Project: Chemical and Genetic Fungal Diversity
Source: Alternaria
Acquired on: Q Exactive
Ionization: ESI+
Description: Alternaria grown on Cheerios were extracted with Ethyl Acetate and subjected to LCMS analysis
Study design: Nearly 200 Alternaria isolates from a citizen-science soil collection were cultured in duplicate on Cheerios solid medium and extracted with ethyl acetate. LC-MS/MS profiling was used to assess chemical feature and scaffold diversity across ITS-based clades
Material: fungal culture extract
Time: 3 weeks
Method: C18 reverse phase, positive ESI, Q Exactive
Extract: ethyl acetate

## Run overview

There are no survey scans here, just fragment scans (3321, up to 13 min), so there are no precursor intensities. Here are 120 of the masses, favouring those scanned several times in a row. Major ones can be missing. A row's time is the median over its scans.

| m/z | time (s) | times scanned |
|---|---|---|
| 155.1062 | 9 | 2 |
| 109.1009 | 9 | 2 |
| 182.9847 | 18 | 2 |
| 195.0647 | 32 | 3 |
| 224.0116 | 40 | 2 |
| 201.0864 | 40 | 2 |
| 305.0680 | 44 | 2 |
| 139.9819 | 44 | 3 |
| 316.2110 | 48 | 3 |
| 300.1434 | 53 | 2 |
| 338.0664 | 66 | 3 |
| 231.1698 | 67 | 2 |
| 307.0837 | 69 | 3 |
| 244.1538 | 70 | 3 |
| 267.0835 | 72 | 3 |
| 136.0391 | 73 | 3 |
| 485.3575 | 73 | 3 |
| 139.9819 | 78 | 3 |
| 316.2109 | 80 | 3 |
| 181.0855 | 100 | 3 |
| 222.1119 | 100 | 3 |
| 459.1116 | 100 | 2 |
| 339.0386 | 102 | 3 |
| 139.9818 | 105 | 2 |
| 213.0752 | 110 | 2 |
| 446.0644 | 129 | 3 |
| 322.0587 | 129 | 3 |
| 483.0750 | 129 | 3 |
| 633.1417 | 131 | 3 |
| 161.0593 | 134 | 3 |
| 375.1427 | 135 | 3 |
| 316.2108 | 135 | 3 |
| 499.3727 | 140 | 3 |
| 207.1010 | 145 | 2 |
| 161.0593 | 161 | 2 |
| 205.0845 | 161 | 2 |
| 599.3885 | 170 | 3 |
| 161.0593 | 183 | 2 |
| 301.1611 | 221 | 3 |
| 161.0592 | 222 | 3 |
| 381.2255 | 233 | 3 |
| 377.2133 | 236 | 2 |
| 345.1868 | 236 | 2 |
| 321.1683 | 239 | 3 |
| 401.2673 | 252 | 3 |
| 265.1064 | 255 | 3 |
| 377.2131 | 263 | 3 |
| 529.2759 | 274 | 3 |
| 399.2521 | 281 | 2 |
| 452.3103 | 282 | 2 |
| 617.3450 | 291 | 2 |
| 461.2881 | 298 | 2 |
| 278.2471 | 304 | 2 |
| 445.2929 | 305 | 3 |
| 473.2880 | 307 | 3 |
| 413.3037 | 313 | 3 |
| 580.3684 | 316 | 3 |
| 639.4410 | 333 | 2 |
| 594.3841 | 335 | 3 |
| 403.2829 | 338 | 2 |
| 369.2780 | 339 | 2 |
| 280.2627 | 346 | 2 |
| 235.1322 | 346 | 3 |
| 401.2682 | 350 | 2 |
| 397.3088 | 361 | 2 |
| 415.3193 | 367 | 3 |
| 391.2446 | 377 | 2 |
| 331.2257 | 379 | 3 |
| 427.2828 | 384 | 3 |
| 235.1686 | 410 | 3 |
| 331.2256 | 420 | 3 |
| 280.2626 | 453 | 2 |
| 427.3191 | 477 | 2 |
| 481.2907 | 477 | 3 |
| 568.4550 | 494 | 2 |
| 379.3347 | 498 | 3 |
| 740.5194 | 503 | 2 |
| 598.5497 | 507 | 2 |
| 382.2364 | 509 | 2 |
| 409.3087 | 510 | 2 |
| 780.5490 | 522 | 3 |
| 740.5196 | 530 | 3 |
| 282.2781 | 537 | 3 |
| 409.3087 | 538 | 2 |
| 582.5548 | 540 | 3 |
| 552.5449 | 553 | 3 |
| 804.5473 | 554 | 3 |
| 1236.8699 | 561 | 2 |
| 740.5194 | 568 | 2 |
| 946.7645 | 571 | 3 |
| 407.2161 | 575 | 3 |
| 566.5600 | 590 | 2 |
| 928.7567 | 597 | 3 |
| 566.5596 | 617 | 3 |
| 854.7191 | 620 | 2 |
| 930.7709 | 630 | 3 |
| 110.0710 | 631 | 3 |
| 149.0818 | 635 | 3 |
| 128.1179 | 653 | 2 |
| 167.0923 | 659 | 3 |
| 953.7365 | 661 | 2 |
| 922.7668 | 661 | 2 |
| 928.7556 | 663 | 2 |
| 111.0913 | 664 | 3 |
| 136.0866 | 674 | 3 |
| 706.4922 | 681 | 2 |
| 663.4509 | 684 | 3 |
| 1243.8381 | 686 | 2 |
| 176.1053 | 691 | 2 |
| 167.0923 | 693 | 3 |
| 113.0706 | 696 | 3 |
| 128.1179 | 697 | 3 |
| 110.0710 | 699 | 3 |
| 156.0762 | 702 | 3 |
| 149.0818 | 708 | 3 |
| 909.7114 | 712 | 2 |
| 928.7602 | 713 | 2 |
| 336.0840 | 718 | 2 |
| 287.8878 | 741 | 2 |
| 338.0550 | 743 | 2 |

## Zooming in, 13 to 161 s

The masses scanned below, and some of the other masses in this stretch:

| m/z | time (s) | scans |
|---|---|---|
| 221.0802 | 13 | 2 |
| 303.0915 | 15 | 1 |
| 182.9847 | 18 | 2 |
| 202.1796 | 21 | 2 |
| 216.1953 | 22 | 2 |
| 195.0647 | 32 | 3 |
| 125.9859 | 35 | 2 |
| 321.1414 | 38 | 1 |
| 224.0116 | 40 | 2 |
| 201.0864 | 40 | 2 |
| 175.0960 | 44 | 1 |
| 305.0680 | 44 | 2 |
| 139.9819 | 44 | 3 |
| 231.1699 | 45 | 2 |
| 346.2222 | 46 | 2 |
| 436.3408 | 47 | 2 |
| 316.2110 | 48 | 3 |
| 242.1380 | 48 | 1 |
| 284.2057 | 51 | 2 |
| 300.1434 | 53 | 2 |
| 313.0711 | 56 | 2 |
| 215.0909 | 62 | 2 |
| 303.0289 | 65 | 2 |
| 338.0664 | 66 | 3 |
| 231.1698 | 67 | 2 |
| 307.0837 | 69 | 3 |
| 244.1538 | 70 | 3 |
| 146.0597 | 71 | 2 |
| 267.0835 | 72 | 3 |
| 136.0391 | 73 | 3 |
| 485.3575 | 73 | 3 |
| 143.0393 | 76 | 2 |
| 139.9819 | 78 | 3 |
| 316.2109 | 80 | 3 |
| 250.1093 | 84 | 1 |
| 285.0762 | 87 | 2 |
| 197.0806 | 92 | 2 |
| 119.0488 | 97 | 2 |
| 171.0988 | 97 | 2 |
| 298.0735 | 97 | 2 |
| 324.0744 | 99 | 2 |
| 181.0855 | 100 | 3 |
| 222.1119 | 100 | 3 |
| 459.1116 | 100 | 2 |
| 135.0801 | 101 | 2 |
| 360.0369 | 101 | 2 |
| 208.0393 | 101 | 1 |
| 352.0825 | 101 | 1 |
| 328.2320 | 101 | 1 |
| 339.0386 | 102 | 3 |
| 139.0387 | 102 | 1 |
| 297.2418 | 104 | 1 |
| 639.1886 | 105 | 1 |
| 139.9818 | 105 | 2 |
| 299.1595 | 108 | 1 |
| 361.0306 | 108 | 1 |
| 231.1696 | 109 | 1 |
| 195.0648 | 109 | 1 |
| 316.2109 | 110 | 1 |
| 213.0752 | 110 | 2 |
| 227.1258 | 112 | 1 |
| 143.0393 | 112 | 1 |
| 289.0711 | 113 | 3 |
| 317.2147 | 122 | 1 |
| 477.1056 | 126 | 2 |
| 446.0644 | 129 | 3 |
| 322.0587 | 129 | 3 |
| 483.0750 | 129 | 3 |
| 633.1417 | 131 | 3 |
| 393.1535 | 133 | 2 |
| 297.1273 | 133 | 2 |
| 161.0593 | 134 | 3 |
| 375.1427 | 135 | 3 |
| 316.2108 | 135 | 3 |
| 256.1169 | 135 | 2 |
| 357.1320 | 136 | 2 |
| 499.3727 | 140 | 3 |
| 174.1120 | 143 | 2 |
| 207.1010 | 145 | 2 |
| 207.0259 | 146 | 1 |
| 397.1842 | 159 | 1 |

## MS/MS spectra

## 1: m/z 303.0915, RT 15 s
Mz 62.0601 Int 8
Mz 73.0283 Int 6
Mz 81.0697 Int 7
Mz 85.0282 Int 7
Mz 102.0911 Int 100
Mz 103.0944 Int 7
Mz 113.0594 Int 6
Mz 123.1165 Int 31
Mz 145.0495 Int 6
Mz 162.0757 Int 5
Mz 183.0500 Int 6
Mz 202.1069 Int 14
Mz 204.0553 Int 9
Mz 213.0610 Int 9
Low-mass fragments fit 162.0757 C6H12NO4+, 145.0495 C6H9O4+, 102.0911 C5H12NO+, 85.0282 C4H5O2+, 81.0697 C6H9+, 73.0283 C3H5O2+, 62.0601 C2H8NO+.

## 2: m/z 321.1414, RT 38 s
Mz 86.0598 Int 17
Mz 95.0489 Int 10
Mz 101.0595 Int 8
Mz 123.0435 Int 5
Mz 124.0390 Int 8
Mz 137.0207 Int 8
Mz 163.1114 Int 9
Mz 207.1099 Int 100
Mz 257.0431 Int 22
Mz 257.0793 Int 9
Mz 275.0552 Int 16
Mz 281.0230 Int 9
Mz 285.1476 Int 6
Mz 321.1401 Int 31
Best ion formula, uncertain: C14H22N2NaO5+. Another ion of the same compound would help confirm this.
Annotated peaks:
  86.0598 = C4H8NO+
  95.0489 = C6H7O+
  101.0595 = C5H9O2+
  123.0435 = C7H7O2+ (C7H15N2NaO3 lost)
  124.0390 = C6H6NO2+ (C8H16NNaO3 lost)
  137.0207 = C5H6NaO3+ (C9H16N2O2 lost)
  163.1114 = C11H15O+ (C3H7N2NaO4 lost)
  207.1099 = C9H16N2NaO2+ (C5H6O3 lost)
  321.1401 = C14H22N2NaO5+ precursor

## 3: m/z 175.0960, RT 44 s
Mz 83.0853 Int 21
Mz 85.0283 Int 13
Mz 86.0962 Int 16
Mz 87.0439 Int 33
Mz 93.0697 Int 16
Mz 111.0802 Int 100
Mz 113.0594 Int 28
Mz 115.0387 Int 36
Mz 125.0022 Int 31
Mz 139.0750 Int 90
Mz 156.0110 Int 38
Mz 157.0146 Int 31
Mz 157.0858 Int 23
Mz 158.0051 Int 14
Losses from the precursor: H2O to 157.0858, 2 H2O to 139.0750, CH2O2 + H2O to 111.0802. Low-mass fragments fit 157.0858 C8H13O3+, 115.0387 C5H7O3+, 113.0594 C6H9O2+, 111.0802 C7H11O+, 87.0439 C4H7O2+, 85.0283 C4H5O2+, 83.0853 C6H11+.

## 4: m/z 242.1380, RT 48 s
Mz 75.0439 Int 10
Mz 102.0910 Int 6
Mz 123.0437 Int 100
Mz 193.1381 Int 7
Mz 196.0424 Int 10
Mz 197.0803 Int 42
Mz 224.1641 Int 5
C12H20NO4+; most likely C12H16O4 as [M+NH4]+. No structure assigned.
Annotated peaks:
  75.0439 = C3H7O2+ (C9H13NO2 lost)
  123.0437 = C7H7O2+ (C5H13NO2 lost)
  197.0803 = C10H13O4+ (C2H7N lost)

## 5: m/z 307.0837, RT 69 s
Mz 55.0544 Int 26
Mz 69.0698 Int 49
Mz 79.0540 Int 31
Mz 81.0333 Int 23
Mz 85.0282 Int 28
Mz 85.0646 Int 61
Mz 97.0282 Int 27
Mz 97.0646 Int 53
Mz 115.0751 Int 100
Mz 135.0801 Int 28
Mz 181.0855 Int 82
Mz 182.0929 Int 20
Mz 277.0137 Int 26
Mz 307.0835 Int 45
The ion is C12H19O7S+. Another ion of the same compound would help confirm this.
Annotated peaks:
  55.0544 = C4H7+
  69.0698 = C5H9+
  79.0540 = C6H7+
  81.0333 = C5H5O+
  85.0282 = C4H5O2+
  85.0646 = C5H9O+
  97.0282 = C5H5O2+
  97.0646 = C6H9O+
  115.0751 = C6H11O2+ (C6H8O5S lost)
  135.0801 = C9H11O+ (C3H8O6S lost)
  181.0855 = C10H13O3+ (C2H6O4S lost)
  182.0929 = C10H14O3+•
  307.0835 = C12H19O7S+ precursor

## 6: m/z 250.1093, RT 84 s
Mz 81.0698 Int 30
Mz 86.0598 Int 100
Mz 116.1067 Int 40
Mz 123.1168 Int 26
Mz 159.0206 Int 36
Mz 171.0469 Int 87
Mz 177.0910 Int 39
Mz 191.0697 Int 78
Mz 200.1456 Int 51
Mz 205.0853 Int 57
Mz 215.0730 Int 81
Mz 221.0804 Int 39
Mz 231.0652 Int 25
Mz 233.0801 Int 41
The ion is C10H20NO4S+.
Annotated peaks:
  81.0698 = C6H9+ (C4H11NO4S lost)
  123.1168 = C9H15+ (CH5NO4S lost)
  171.0469 = C8H11O2S+
  215.0730 = C10H15O3S+ (H2O + NH3 lost)

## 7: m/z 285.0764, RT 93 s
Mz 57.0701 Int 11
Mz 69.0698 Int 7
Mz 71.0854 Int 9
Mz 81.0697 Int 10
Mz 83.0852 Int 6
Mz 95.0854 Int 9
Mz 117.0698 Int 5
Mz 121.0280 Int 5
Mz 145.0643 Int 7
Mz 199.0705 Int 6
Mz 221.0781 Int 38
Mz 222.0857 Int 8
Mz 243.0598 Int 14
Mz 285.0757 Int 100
Low-mass fragments fit 117.0698 C9H9+, 83.0852 C6H11+, 81.0697 C6H9+, 71.0854 C5H11+, 69.0698 C5H9+, 57.0701 C4H9+.

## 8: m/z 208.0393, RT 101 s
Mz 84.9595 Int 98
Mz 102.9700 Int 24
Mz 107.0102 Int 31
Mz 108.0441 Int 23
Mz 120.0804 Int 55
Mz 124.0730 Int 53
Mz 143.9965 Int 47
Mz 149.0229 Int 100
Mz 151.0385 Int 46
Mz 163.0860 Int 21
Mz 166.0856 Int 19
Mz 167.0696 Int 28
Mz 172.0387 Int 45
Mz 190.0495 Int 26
Likely inorganic or metal-containing ion. A better scan would help confirm this.

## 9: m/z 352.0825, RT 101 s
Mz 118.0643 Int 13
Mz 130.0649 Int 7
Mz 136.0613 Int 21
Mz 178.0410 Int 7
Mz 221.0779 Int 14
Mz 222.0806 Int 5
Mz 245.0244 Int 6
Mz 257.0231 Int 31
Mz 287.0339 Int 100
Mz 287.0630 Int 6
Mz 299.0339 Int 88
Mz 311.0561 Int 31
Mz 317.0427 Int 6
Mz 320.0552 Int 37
Best ion formula, uncertain: C13H20Cl2N3O4+.
Annotated peaks:
  118.0643 = C8H8N+
  130.0649 = C9H8N+
  178.0410 = C10H9ClN+
  245.0244 = C10H11Cl2N2O+ (C3H9NO3 lost)
  257.0231 = C11H11Cl2N2O+
  287.0339 = C12H13Cl2N2O2+
  299.0339 = C13H13Cl2N2O2+ (2 H2O + NH3 lost)
  311.0561 = C11H17Cl2N2O4+ (C2H3N lost)
  320.0552 = C12H16Cl2N3O3+ (CH4O lost)

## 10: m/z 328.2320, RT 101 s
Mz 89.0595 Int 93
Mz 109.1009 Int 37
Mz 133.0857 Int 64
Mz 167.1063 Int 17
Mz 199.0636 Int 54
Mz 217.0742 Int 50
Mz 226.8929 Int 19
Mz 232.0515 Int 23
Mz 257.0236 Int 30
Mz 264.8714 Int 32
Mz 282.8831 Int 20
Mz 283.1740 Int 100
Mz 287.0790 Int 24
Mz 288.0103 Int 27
Best ion formula, uncertain: C14H34NO7+. A better scan would help confirm this.
Structure candidates for C14H30O7 [M+NH4]+, most likely first:
  0.18 CCOCCOCCOCCOCCOCCOCCO
  0.04 CCC(O)COCCOCCOCCOCCOCCO
  0.78 none of these
Annotated peaks:
  89.0595 = C4H9O2+
  109.1009 = C8H13+
  133.0857 = C6H13O3+
  167.1063 = C10H15O2+
  283.1740 = C12H27O7+ (C2H7N lost)

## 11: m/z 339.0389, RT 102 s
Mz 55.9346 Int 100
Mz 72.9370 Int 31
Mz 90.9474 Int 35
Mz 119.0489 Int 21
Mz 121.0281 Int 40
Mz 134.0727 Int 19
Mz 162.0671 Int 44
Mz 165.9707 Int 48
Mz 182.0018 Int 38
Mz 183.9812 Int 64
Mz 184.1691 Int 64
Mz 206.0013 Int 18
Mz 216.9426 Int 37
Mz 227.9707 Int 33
Reads as iron adduct ion (FeC13H17NO6+).

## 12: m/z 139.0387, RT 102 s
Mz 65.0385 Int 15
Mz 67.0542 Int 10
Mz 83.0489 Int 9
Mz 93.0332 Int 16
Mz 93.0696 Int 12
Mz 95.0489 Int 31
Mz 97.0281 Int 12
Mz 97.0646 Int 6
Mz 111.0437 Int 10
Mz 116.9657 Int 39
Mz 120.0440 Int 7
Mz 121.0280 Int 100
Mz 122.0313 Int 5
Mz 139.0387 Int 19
C7H7O3+; most likely C7H6O3 as [M+H]+. No structure assigned.
Structure candidates for C7H6O3 [M+H]+, most likely first:
  0.13 3-(furan-2-yl)prop-2-enoic acid, O=C(O)C=Cc1ccco1
  0.05 5-(2-oxopropylidene)furan-2-one, CC(=O)C=C1C=CC(=O)O1
  0.82 none of these
Annotated peaks:
  65.0385 = C5H5+ (C2H2O3 lost)
  67.0542 = C5H7+ (C2O3 lost)
  83.0489 = C5H7O+ (C2O2 lost)
  93.0332 = C6H5O+ (CH2O2 lost)
  95.0489 = C6H7O+ (CO2 lost)
  97.0281 = C5H5O2+ (C2H2O lost)
  111.0437 = C6H7O2+ (CO lost)
  121.0280 = C7H5O2+ (H2O lost)
  139.0387 = C7H7O3+ precursor

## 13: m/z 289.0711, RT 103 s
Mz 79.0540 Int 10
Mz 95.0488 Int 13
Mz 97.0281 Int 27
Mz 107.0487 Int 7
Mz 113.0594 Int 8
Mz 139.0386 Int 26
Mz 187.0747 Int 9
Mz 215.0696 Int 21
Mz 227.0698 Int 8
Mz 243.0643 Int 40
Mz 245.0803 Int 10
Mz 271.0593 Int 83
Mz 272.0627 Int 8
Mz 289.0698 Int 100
Best ion formula, uncertain: C15H13O6+. A better scan would help confirm this.
Annotated peaks:
  79.0540 = C6H7+
  95.0488 = C6H7O+ (C9H6O5 lost)
  97.0281 = C5H5O2+ (C10H8O4 lost)
  107.0487 = C7H7O+ (C8H6O5 lost)
  139.0386 = C7H7O3+ (C8H6O3 lost)
  187.0747 = C12H11O2+ (C3H2O4 lost)
  215.0696 = C13H11O3+ (C2H2O3 lost)
  227.0698 = C14H11O3+ (CH2O3 lost)
  243.0643 = C14H11O4+ (CH2O2 lost)
  245.0803 = C14H13O4+ (CO2 lost)
  271.0593 = C15H11O5+ (H2O lost)
  289.0698 = C15H13O6+ precursor

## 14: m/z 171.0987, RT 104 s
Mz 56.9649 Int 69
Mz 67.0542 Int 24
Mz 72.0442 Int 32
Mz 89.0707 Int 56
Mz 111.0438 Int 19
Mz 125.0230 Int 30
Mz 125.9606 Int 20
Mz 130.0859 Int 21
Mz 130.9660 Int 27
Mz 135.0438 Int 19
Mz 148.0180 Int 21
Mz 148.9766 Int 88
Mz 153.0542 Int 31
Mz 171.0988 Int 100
Low-mass fragments fit 130.0859 C6H12NO2+, 111.0438 C6H7O2+.

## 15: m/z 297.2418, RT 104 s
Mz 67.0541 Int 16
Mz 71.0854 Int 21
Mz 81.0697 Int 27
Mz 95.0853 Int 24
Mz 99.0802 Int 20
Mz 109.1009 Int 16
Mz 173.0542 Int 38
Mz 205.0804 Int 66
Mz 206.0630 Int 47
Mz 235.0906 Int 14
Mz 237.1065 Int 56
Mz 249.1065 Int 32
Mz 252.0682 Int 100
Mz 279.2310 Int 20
The ion is C18H33O3+. Much of the strong signal is not assigned to this ion.

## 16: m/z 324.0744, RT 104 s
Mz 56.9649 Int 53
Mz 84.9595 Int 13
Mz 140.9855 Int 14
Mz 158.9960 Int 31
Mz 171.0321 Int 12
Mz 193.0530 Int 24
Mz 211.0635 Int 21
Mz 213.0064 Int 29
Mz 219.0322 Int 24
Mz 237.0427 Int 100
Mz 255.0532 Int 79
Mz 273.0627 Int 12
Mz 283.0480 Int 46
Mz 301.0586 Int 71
Likely metal adduct ion.

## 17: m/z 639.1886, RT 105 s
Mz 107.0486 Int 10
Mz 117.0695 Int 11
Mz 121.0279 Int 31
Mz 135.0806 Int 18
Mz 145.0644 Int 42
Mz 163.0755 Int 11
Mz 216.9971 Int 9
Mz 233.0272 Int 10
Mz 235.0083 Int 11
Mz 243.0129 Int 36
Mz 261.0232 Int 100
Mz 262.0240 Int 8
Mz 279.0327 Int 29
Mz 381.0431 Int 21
Low-mass fragments fit 135.0806 C9H11O+, 117.0695 C9H9+, 107.0486 C7H7O+.

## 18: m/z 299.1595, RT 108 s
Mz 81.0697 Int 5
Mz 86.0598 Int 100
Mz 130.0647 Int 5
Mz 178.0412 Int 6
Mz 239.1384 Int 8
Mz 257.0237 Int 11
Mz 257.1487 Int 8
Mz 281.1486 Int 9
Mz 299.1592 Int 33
Best ion formula, uncertain: C14H23N2O5+.
Annotated peaks:
  81.0697 = C6H9+
  86.0598 = C4H8NO+
  130.0647 = C9H8N+
  239.1384 = C12H19N2O3+ (C2H4O2 lost)
  257.1487 = C12H21N2O4+ (C2H2O lost)
  281.1486 = C14H21N2O4+ (H2O lost)
  299.1592 = C14H23N2O5+ precursor

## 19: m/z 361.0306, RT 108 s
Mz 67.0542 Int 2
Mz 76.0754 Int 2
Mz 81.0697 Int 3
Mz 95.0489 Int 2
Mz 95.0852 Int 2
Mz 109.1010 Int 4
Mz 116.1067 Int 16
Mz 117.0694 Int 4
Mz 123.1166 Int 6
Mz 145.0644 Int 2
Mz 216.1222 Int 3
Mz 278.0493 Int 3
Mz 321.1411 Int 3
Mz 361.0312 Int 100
Low-mass fragments fit 123.1166 C9H15+, 117.0694 C9H9+, 116.1067 C6H14NO+, 109.1010 C8H13+, 95.0852 C7H11+, 95.0489 C6H7O+, 81.0697 C6H9+, 76.0754 C3H10NO+, 67.0542 C5H7+.

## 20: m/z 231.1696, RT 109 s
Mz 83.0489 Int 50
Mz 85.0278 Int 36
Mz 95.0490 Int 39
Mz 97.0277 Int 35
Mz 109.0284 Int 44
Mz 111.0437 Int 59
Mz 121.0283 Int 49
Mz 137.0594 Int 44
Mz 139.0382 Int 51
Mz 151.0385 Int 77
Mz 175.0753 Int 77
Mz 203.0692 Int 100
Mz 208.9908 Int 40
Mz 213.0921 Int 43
C11H23N2O3+; most likely C11H19NO3 as [M+NH4]+. No structure assigned. A better scan would help confirm this.
Annotated peaks:
  83.0489 = C5H7O+ (C6H16N2O2 lost)
  85.0278 = C4H5O2+ (C7H18N2O lost)
  95.0490 = C6H7O+
  97.0277 = C5H5O2+
  109.0284 = C6H5O2+
  111.0437 = C6H7O2+
  121.0283 = C7H5O2+

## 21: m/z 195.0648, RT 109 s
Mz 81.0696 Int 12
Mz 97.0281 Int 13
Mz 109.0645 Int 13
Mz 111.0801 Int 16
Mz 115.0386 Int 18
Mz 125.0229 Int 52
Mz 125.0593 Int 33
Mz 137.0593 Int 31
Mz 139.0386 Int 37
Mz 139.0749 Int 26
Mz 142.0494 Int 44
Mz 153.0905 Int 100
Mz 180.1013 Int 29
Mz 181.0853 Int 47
C10H11O4+; most likely C10H10O4 as [M+H]+. No structure assigned.
Annotated peaks:
  81.0696 = C6H9+ (C4H2O4 lost)
  97.0281 = C5H5O2+ (C5H6O2 lost)
  109.0645 = C7H9O+ (C3H2O3 lost)
  111.0801 = C7H11O+ (C3O3 lost)
  115.0386 = C5H7O3+ (C5H4O lost)
  125.0229 = C6H5O3+ (C4H6O lost)
  125.0593 = C7H9O2+ (C3H2O2 lost)
  137.0593 = C8H9O2+ (C2H2O2 lost)
  139.0386 = C7H7O3+ (C3H4O lost)
  139.0749 = C8H11O2+ (C2O2 lost)

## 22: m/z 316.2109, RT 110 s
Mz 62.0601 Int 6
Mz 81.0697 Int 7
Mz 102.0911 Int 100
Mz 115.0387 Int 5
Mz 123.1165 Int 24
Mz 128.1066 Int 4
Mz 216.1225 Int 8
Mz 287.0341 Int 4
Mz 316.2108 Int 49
[M+H]+ of C16H29NO5; a weak lead is COC(=O)CCC(=O)OCCN1C(C)(C)CC(O)CC1(C)C or something close to it.
Structure candidates for C16H29NO5 [M+H]+, most likely first:
  0.17 COC(=O)CCC(=O)OCCN1C(C)(C)CC(O)CC1(C)C
  0.06 C=C(CC(=O)OC)OOCCN1C(C)(C)CC(O)CC1(C)C
  0.05 COC(=O)CCC(=O)OCCN1C(C)(C)CCC(O)C1(C)C
  0.03 COC(=O)CCC(=O)OC1CC(C)(C)N(CCO)C(C)(C)C1 (in silico)
  0.69 none of these
Annotated peaks:
  62.0601 = C2H8NO+
  81.0697 = C6H9+
  102.0911 = C5H12NO+
  115.0387 = C5H7O3+
  123.1165 = C9H15+ (C7H15NO5 lost)
  128.1066 = C7H14NO+ (C9H16O4 lost)
  216.1225 = C10H18NO4+ (C6H12O lost)
  316.2108 = C16H30NO5+ precursor

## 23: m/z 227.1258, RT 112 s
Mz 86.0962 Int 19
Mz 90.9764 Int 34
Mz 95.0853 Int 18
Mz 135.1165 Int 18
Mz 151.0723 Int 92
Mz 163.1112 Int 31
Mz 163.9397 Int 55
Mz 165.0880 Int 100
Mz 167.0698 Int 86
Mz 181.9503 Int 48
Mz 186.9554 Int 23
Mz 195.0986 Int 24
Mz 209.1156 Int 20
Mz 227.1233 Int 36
Losses from the precursor: H2O to 209.1156, CH4O to 195.0986, CH2O2 + H2O to 163.1112. Low-mass fragments fit 163.1112 C11H15O+, 135.1165 C10H15+, 95.0853 C7H11+, 86.0962 C5H12N+. Possible markers: 86.0962 (leucine or isoleucine immonium).

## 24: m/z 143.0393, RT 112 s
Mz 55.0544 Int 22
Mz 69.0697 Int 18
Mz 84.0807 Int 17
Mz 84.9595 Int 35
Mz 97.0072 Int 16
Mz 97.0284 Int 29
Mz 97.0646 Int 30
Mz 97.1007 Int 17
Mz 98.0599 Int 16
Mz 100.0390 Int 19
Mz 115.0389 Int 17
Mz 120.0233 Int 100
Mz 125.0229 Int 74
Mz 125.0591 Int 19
Low-mass fragments fit 98.0599 C5H8NO+, 97.0646 C6H9O+, 69.0697 C5H9+.

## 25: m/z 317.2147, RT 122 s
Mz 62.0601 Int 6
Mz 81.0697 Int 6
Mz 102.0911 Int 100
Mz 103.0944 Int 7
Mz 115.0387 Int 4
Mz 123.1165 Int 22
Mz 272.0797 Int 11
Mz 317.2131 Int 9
C16H30NO5+; most likely C16H29NO5 as [M+H]+. No structure assigned. The selected precursor is its M+1 isotope peak.

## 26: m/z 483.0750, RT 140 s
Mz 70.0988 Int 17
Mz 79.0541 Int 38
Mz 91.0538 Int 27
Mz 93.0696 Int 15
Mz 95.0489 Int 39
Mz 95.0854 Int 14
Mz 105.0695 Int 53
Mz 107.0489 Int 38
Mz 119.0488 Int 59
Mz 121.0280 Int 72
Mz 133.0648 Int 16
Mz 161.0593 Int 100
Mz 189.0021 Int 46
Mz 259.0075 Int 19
Precursor ion composition C20H19O14+; no structure assigned.
Annotated peaks:
  79.0541 = C6H7+
  91.0538 = C7H7+
  93.0696 = C7H9+
  95.0489 = C6H7O+
  95.0854 = C7H11+
  105.0695 = C8H9+
  107.0489 = C7H7O+
  119.0488 = C8H7O+
  121.0280 = C7H5O2+
  133.0648 = C9H9O+
  161.0593 = C10H9O2+
  189.0021 = C6H5O7+
  259.0075 = C9H7O9+

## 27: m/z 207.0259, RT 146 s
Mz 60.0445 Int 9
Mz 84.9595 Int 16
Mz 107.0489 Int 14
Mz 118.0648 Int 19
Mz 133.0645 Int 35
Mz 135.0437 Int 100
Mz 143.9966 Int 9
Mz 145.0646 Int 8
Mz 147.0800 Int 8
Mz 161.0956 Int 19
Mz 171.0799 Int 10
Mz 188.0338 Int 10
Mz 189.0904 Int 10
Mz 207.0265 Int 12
The ion is C8H8NaO5+. Another ion of the same compound would help confirm this.

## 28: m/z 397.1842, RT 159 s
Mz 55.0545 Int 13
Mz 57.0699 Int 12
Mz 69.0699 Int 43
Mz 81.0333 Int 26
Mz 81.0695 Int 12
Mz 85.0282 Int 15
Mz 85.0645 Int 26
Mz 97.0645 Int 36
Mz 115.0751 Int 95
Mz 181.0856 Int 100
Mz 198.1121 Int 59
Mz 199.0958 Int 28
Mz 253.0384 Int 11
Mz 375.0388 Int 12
The ion is C20H29O8+.
Annotated peaks:
  55.0545 = C4H7+
  57.0699 = C4H9+
  69.0699 = C5H9+
  81.0333 = C5H5O+
  81.0695 = C6H9+
  85.0282 = C4H5O2+
  85.0645 = C5H9O+
  97.0645 = C6H9O+
  115.0751 = C6H11O2+
  181.0856 = C10H13O3+
  199.0958 = C10H15O4+ (C10H14O4 lost)

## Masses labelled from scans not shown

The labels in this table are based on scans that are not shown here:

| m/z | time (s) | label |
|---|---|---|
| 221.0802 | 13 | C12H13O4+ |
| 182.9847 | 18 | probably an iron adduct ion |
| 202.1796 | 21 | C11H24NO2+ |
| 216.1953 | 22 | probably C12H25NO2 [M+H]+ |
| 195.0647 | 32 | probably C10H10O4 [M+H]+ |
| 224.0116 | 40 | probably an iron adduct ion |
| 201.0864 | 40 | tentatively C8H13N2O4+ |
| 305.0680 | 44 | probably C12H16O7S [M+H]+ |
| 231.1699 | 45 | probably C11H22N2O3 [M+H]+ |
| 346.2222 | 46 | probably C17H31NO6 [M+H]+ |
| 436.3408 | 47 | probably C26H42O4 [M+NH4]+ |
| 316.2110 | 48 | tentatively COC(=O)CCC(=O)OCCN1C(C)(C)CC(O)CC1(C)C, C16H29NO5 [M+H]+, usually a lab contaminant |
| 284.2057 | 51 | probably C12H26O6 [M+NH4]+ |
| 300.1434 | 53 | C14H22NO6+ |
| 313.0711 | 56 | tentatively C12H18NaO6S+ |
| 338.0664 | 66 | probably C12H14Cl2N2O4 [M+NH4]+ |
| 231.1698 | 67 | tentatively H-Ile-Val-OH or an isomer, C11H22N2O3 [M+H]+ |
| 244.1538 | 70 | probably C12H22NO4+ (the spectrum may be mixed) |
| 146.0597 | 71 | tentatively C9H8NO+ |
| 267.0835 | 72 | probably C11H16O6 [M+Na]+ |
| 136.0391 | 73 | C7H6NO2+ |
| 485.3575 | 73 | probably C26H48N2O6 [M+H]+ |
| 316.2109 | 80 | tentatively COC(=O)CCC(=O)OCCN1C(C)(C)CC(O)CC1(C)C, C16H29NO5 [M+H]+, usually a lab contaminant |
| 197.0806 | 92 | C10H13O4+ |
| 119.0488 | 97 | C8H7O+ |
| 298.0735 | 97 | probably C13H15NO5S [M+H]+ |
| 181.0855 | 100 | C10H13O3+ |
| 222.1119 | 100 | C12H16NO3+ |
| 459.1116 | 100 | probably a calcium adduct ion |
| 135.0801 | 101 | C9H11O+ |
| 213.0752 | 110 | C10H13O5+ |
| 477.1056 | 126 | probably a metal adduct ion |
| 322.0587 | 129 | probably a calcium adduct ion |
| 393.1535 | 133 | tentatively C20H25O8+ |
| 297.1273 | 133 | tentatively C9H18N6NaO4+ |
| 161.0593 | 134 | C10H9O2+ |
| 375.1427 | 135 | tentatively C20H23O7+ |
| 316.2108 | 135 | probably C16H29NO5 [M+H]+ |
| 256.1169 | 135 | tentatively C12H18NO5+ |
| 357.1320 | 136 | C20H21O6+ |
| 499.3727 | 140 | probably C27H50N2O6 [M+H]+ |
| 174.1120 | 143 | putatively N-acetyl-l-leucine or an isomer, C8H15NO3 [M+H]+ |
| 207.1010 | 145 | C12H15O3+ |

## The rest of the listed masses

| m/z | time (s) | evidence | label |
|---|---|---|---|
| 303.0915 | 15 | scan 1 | unlabelled |
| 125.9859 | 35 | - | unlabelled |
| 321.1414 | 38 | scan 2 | tentatively C14H22N2NaO5+ |
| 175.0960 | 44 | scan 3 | unlabelled |
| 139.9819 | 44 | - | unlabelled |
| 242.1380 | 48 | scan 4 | probably C12H16O4 [M+NH4]+ |
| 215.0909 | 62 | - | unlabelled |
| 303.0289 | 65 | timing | probably [M+H-H2O]+ of the molecule that gives 338.0664 (C12H14Cl2N2O4) |
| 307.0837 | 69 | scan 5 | probably C12H19O7S+ |
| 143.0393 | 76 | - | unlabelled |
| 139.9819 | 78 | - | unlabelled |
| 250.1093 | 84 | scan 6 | C10H20NO4S+ |
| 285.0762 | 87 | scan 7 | unlabelled |
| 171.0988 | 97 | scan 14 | unlabelled |
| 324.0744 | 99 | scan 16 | probably a metal adduct ion |
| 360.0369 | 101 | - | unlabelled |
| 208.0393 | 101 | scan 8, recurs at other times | probably an inorganic or metal-containing ion (perhaps background, or a peak's tail) |
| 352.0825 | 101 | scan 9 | tentatively C13H20Cl2N3O4+ |
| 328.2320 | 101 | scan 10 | tentatively C14H34NO7+ |
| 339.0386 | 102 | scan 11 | probably an iron adduct ion |
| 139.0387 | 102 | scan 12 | probably C7H6O3 [M+H]+ |
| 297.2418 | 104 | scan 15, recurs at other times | probably C18H33O3+ (the spectrum may be mixed) (perhaps background, or a peak's tail) |
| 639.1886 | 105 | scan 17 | unlabelled |
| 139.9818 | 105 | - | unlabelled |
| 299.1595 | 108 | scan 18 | tentatively C14H23N2O5+ |
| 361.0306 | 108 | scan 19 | unlabelled |
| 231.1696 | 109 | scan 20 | probably C11H19NO3 [M+NH4]+ |
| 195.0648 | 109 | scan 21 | probably C10H10O4 [M+H]+ |
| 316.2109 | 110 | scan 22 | tentatively COC(=O)CCC(=O)OCCN1C(C)(C)CC(O)CC1(C)C or an isomer, C16H29NO5 [M+H]+, usually a lab contaminant |
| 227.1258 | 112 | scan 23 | unlabelled |
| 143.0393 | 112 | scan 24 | unlabelled |
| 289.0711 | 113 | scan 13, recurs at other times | tentatively C15H13O6+ (perhaps background, or a peak's tail) |
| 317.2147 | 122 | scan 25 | perhaps an isotope peak of C16H30NO5+ |
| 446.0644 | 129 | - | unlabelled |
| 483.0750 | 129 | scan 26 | C20H19O14+ |
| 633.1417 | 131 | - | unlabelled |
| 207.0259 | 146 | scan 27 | probably C8H8NaO5+ |
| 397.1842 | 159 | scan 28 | C20H29O8+ |

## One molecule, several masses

- At 66 s, 2 masses probably come from one molecule, C12H14Cl2N2O4: 338.0664 [M+NH4]+ and 303.0289 [M+H-H2O]+.